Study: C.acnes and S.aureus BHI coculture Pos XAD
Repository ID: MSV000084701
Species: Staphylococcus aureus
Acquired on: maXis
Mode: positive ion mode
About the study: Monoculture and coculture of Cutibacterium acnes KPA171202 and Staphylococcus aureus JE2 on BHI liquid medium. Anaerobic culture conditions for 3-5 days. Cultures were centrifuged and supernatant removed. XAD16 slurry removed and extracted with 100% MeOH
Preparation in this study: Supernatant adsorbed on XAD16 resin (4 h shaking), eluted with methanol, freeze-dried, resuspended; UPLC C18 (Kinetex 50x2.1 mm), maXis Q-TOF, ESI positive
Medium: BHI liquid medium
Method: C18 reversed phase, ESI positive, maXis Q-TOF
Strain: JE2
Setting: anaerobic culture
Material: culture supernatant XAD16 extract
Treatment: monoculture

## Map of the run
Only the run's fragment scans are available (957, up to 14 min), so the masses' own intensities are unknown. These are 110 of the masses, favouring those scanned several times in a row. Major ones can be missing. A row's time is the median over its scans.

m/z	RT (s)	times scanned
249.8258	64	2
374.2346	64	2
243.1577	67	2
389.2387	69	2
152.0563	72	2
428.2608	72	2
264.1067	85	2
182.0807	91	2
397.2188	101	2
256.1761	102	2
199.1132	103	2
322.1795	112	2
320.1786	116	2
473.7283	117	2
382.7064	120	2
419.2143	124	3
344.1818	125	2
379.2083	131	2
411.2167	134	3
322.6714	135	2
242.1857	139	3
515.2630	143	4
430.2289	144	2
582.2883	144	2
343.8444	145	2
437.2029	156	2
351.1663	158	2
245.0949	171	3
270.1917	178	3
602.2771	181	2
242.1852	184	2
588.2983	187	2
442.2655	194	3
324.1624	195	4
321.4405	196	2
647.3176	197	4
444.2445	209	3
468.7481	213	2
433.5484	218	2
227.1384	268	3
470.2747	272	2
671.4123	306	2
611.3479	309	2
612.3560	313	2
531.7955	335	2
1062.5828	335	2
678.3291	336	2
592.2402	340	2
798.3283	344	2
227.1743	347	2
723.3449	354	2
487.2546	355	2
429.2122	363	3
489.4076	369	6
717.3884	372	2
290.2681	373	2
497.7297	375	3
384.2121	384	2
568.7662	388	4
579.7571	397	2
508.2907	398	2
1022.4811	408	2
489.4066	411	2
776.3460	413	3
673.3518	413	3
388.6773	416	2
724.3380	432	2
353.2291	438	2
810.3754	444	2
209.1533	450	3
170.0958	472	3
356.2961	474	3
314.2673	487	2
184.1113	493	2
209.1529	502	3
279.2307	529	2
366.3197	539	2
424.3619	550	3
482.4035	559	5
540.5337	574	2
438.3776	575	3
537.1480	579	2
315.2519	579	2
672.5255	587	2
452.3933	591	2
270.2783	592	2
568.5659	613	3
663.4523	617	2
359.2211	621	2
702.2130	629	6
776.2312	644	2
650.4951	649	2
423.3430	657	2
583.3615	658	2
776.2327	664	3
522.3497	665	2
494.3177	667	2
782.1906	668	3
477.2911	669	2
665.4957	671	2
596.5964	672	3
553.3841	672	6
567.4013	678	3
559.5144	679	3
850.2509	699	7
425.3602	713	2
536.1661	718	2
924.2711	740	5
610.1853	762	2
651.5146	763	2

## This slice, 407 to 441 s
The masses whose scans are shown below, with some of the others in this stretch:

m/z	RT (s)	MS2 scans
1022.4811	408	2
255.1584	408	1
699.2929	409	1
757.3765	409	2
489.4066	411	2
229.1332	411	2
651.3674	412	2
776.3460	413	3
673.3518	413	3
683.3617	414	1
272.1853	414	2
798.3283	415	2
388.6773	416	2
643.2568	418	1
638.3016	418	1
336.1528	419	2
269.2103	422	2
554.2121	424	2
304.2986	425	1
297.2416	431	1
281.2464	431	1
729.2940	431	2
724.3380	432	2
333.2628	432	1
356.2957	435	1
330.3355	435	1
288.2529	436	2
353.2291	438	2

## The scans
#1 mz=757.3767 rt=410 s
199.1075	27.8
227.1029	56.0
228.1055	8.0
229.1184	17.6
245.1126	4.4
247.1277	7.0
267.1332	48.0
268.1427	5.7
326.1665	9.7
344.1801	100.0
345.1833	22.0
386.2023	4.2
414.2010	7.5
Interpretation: Best ion formula, uncertain: C37H53N6O11+. Confidence 0.78.
Fragment ions:
- 414.2010 C22H28N3O5+
- 344.1801 C15H26N3O6+
- 326.1665 C10H24N5O7+
- 268.1427 C16H18N3O+
- 247.1277 C10H19N2O5+
- 199.1075 C9H15N2O3+

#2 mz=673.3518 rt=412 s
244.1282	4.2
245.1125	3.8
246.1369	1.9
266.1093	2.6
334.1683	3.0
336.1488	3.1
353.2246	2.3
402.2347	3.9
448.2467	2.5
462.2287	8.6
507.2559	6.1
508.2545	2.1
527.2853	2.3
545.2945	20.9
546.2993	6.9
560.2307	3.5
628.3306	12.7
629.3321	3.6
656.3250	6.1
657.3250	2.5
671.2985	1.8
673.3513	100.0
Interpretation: C31H50N6NaO9+; most likely C31H50N6O9 as [M+Na]+. No structure assigned. Confidence 0.75.
Fragment ions:
- 673.3513 precursor
- 656.3250 C31H47N5NaO9+
- 628.3306 C30H47N5NaO8+
- 560.2307 C24H35N5NaO9+
- 334.1683 C10H25N5NaO6+
- 244.1282 C10H18N3O4+

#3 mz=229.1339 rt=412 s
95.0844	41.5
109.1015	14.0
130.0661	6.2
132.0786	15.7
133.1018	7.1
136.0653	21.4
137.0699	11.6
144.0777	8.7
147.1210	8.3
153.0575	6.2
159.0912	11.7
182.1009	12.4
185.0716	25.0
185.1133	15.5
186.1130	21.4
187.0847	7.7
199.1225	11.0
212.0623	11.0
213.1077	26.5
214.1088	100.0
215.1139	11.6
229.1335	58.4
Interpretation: Tentatively Aureusimine B, CC(C)c1ncc(Cc2ccccc2)[nH]c1=O (C14H16N2O, [M+H]+). A better scan would help confirm this. Confidence 0.67.
Chance of each structure for C14H16N2O [M+H]+:
- 0.67 Aureusimine B, CC(C)c1ncc(Cc2ccccc2)[nH]c1=O
- 0.33 not listed
Fragment ions:
- 229.1335 precursor
- 214.1088 C13H14N2O+•
- 199.1225 C13H15N2+
- 159.0912 C10H11N2+
- 137.0699 C7H9N2O+
- 109.1015 C8H13+
- 95.0844 C7H11+

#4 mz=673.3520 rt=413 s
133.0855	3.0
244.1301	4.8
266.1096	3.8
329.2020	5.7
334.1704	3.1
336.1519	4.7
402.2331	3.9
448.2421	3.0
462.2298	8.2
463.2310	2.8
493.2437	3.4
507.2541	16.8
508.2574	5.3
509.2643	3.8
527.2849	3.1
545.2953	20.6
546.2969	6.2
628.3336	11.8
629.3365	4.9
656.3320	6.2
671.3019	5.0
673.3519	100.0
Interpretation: C31H50N6NaO9+; most likely C31H50N6O9 as [M+Na]+. No structure assigned. A better scan would help confirm this. Confidence 0.72.
Fragment ions:
- 673.3519 precursor
- 628.3336 C30H47N5NaO8+
- 462.2298 C20H33N5NaO6+
- 244.1301 C13H19NNaO2+

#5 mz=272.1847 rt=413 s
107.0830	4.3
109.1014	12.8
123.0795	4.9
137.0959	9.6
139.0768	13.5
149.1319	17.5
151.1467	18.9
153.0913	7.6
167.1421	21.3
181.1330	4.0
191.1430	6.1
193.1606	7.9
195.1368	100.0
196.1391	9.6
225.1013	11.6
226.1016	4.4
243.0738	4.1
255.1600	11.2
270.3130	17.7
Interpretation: C14H26NO4+; most likely C14H22O4 as [M+NH4]+. No structure assigned. Confidence 0.94.
Fragment ions:
- 195.1368 C12H19O2+
- 191.1430 C13H19O+
- 167.1421 C11H19O+
- 153.0913 C9H13O2+
- 151.1467 C11H19+
- 149.1319 C11H17+
- 137.0959 C9H13O+
- 123.0795 C8H11O+
- 109.1014 C8H13+

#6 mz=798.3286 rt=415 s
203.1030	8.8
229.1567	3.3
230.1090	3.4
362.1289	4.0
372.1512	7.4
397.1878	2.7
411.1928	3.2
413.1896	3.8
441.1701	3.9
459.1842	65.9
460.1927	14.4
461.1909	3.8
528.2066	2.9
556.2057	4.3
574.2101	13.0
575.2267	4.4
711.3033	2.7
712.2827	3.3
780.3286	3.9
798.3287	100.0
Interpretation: Best ion formula, uncertain: C35H49N7NaO13+. This ion alone may not settle the call. Confidence 0.65.
Fragment ions:
- 798.3287 precursor
- 712.2827 C34H42N5O12+

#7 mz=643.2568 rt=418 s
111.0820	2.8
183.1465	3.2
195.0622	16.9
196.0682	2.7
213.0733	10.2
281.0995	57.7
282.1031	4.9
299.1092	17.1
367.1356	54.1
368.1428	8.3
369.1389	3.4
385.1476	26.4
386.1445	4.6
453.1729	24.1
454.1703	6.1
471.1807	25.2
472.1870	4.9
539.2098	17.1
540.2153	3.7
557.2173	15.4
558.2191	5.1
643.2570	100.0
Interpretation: [M+Na]+ of C28H44O15, probably CC(O)CC(=O)OC(C)CC(=O)OC(C)CC(=O)OC(C)CC(=O)OC(C)CC(=O)OC(C)CC(=O)OC(C)CC(=O)O. Confidence 0.78. Class: Carboxylic acids and derivatives.
Chance of each structure for C28H44O15 [M+Na]+:
- 0.78 CC(O)CC(=O)OC(C)CC(=O)OC(C)CC(=O)OC(C)CC(=O)OC(C)CC(=O)OC(C)CC(=O)OC(C)CC(=O)O
- 0.22 not listed
Fragment ions:
- 643.2570 precursor
- 557.2173 C24H38NaO13+
- 471.1807 C20H32NaO11+
- 368.1428 C16H25NaO8+•
- 299.1092 C12H20NaO7+
- 213.0733 C8H14NaO5+
- 195.0622 C8H12NaO4+

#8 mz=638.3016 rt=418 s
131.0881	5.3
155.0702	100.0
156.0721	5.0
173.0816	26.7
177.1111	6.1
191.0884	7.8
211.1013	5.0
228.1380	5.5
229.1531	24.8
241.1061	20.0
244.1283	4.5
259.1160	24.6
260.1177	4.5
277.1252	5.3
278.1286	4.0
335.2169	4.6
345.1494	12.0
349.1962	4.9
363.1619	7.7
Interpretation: Comes out with scan 7, and the two masses fit one molecule, C28H44O15, as [M+Na]+ there and [M+NH4]+ here. [M+NH4]+ of C28H44O15, probably CC(O)CC(=O)OC(C)CC(=O)OC(C)CC(=O)OC(C)CC(=O)OC(C)CC(=O)OC(C)CC(=O)OC(C)CC(=O)O. Confidence 0.75. Class: Carboxylic acids and derivatives. This ion alone may not settle the call.
Fragment ions:
- 363.1619 C16H27O9+
- 259.1160 C12H19O6+
- 241.1061 C12H17O5+
- 228.1380 C15H18NO+
- 177.1111 C8H17O4+
- 155.0702 C8H11O3+

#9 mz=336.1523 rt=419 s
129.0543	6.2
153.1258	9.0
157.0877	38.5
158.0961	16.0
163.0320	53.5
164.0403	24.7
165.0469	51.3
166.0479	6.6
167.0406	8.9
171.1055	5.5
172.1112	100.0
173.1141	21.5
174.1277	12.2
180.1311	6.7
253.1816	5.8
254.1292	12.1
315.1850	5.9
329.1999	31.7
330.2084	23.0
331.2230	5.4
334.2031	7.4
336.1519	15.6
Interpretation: Small ions: 172.1112 C12H14N+, 158.0961 C11H12N+. Formula: undetermined. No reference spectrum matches.

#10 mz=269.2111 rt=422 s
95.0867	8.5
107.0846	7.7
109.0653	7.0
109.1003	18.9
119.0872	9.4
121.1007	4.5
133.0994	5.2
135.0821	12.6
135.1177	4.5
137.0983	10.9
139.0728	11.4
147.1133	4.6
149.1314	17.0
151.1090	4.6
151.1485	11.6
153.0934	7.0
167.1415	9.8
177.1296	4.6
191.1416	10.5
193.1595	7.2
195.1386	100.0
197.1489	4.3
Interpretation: Small ions: 151.1485 C11H19+, 149.1314 C11H17+, 109.1003 C8H13+, 109.0653 C7H9O+, 107.0846 C8H11+. Formula: undetermined. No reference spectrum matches.

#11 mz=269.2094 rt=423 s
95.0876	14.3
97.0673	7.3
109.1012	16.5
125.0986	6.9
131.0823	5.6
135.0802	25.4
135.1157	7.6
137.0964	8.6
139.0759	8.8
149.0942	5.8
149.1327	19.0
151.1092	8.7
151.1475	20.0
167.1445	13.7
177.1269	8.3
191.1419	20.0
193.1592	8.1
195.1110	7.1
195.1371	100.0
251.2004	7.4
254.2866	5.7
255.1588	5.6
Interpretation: The ion is C16H29O3+. Confidence 0.96.
Fragment ions:
- 251.2004 C16H27O2+
- 195.1371 C12H19O2+
- 193.1592 C13H21O+
- 191.1419 C13H19O+
- 151.1475 C11H19+
- 149.1327 C11H17+
- 139.0759 C8H11O2+
- 137.0964 C9H13O+
- 135.1157 C10H15+
- 135.0802 C9H11O+
- 109.1012 C8H13+

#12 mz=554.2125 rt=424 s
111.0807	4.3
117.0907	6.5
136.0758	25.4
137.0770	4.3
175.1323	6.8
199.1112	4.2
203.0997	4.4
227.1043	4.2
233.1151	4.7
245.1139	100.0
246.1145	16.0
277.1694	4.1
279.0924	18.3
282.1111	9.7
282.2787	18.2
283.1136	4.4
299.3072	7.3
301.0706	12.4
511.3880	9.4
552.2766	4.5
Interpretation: Best ion formula, uncertain: C29H36N3O4S2+. Confidence 0.58.
Chance of each structure for C29H35N3O4S2 [M+H]+:
- 0.19 CC(C)(C)OC(=O)CC1CCC(c2ccc(C(=O)Nc3nnc(CS(=O)Cc4ccccc4)s3)cc2)CC1
- 0.09 CS(=O)C(c1ccccc1)c1nnc(NC(=O)c2ccc(C3CCC(CC(=O)OC(C)(C)C)CC3)cc2)s1
- 0.72 not listed
Fragment ions:
- 301.0706 C17H17OS2+
- 282.1111 C17H16NO3+
- 277.1694 C19H21N2+
- 245.1139 C11H21N2S2+
- 227.1043 C7H19N2O4S+
- 199.1112 C14H15O+
- 175.1323 C9H19O3+
- 136.0758 C8H10NO+
- 117.0907 C6H13O2+
- 111.0807 C7H11O+

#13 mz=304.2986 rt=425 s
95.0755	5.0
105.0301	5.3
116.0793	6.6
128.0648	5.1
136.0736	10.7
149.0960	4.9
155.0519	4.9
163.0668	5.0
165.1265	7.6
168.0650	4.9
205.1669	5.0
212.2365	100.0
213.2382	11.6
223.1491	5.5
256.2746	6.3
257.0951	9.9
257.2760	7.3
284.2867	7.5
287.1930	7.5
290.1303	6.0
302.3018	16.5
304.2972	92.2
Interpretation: Best ion formula, uncertain: C21H38N+. Confidence 0.87. Class: Benzene and substituted derivatives.
Fragment ions:
- 304.2972 precursor
- 212.2365 C14H30N+

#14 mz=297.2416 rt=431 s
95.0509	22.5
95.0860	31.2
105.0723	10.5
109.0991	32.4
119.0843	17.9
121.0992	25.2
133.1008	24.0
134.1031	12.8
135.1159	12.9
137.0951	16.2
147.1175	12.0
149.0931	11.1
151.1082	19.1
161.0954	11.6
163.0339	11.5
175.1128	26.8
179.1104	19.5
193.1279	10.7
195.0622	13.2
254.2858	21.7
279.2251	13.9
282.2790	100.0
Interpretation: Best ion formula, uncertain: C18H33O3+. Much of the strong signal is not assigned to this ion.

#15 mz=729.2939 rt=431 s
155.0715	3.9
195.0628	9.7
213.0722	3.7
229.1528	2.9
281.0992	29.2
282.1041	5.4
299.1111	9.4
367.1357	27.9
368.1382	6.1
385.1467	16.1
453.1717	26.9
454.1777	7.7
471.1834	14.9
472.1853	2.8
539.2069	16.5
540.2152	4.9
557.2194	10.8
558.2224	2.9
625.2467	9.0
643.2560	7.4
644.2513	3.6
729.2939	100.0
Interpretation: C32H50NaO17+; most likely C32H50O17 as [M+Na]+. No structure assigned. Confidence 0.96. Class: Carboxylic acids and derivatives.
Chance of each structure for C32H50O17 [M+Na]+:
- 0.23 CC(O)CC(=O)OC(C)CC(=O)OC(C)CC(=O)OC(C)CC(=O)OC(C)CC(=O)OC(C)CC(=O)OC(C)CC(=O)OC(C)CC(=O)O (in silico)
- 0.77 not listed
Fragment ions:
- 729.2939 precursor
- 539.2069 C24H36NaO12+
- 299.1111 C14H19O7+
- 281.0992 C12H18NaO6+
- 213.0722 C8H14NaO5+
- 195.0628 C8H12NaO4+

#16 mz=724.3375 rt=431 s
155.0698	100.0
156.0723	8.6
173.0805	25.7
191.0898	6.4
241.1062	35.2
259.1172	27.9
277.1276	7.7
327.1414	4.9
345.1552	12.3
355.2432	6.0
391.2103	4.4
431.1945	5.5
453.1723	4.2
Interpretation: Comes out with scan 15, and the two masses fit one molecule, C32H50O17, as [M+Na]+ there and [M+NH4]+ here. That would make the ion C32H54NO17+.
Chance of each structure for C32H50O17 [M+NH4]+:
- 0.24 CC(O)CC(=O)OC(C)CC(=O)OC(C)CC(=O)OC(C)CC(=O)OC(C)CC(=O)OC(C)CC(=O)OC(C)CC(=O)OC(C)CC(=O)O (in silico)
- 0.76 not listed
Fragment ions:
- 391.2103 C22H31O6+
- 327.1414 C16H23O7+
- 277.1276 C12H21O7+
- 259.1172 C12H19O6+
- 241.1062 C12H17O5+
- 191.0898 C8H15O5+
- 173.0805 C8H13O4+
- 155.0698 C8H11O3+

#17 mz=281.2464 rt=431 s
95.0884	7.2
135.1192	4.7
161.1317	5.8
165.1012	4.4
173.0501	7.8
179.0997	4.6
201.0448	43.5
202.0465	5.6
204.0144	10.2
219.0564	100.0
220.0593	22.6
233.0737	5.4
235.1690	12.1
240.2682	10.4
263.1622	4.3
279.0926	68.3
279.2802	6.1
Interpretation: Best ion formula, uncertain: C18H33O2+. Much of the strong signal is not assigned to this ion.

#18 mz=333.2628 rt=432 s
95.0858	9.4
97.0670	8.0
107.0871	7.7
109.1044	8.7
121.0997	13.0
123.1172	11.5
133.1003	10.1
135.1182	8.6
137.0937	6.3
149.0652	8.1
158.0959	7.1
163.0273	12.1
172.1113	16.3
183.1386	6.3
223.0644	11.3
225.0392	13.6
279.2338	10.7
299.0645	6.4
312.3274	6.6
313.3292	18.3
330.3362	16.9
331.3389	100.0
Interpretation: Small ions: 172.1113 C12H14N+, 158.0959 C11H12N+, 133.1003 C10H13+, 123.1172 C9H15+, 95.0858 C7H11+. Formula: undetermined. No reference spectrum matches.

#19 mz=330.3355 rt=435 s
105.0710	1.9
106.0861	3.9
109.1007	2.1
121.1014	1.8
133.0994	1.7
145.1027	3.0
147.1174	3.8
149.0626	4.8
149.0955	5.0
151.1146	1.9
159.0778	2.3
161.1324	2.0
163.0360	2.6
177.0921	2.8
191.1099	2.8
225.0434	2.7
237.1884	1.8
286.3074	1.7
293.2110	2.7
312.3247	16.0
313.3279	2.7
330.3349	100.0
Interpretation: The ion is C20H44NO2+.

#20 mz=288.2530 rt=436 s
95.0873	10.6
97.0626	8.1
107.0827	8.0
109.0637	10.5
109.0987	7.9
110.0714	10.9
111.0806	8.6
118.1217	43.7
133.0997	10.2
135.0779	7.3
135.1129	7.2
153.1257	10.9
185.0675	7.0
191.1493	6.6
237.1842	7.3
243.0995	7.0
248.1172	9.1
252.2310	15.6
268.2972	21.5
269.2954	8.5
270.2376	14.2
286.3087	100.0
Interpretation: Best ion formula, uncertain: C16H34NO3+. Much of the strong signal is not assigned to this ion.

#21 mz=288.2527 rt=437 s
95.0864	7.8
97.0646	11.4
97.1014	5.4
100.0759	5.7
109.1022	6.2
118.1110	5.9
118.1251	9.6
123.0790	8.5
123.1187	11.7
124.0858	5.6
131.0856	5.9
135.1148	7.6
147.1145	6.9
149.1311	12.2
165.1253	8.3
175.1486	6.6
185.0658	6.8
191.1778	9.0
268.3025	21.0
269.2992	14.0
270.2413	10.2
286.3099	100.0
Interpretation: Best ion formula, uncertain: C16H34NO3+. Much of the strong signal is not assigned to this ion.

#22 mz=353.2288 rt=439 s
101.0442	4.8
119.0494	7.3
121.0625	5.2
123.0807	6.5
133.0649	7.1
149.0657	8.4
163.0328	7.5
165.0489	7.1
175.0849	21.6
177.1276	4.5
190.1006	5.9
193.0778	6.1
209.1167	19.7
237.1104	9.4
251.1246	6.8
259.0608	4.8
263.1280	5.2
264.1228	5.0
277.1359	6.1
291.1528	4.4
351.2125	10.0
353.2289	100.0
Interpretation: Small ions: 123.0807 C8H11O+. Formula: undetermined. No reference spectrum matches.

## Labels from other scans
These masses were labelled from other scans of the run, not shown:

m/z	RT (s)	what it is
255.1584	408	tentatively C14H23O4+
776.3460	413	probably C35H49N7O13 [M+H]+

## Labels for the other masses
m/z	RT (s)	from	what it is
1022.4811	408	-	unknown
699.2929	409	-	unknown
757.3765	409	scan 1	tentatively C37H53N6O11+
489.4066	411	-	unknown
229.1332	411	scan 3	tentatively Aureusimine B, C14H16N2O [M+H]+
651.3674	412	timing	probably [M+H]+ of the molecule that gives 673.3518 (C31H50N6O9)
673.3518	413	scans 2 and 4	probably C31H50N6O9 [M+Na]+
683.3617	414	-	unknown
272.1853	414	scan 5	probably C14H22O4 [M+NH4]+
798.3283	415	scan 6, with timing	probably [M+Na]+ of the molecule that gives 776.3460 (C35H49N7O13)
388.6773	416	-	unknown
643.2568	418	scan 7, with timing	probably [M+Na]+ of the molecule that gives 638.3016 (C28H44O15), usually a lab contaminant
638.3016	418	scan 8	likely CC(O)CC(=O)OC(C)CC(=O)OC(C)CC(=O)OC(C)CC(=O)OC(C)CC(=O)OC(C)CC(=O)OC(C)CC(=O)O, C28H44O15 [M+NH4]+, usually a lab contaminant
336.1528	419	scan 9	unknown
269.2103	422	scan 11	C16H29O3+
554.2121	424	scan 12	tentatively C29H36N3O4S2+
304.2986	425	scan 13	tentatively C21H38N+
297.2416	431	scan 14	tentatively C18H33O3+ (the spectrum may be mixed)
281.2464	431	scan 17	tentatively C18H33O2+ (the spectrum may be mixed)
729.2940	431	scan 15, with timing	probably [M+Na]+ of the molecule that gives 724.3380 (C32H50O17)
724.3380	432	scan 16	probably C32H50O17 [M+NH4]+
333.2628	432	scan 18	unknown
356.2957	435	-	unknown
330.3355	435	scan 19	probably C20H44NO2+
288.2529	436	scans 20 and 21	tentatively C16H34NO3+ (the spectrum may be mixed)
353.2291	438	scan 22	unknown

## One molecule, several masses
- At 413 s, 2 masses probably come from one molecule, C35H49N7O13: 776.3460 [M+H]+ and 798.3283 [M+Na]+.
- At 413 s, 2 masses probably come from one molecule, C31H50N6O9: 673.3518 [M+Na]+ and 651.3674 [M+H]+.
- At 418 s, 2 masses probably come from one molecule, likely CC(O)CC(=O)OC(C)CC(=O)OC(C)CC(=O)OC(C)CC(=O)OC(C)CC(=O)OC(C)CC(=O)OC(C)CC(=O)O (C28H44O15), usually a lab contaminant: 638.3016 [M+NH4]+ and 643.2568 [M+Na]+.
- At 432 s, 2 masses probably come from one molecule, C32H50O17: 724.3380 [M+NH4]+ and 729.2940 [M+Na]+.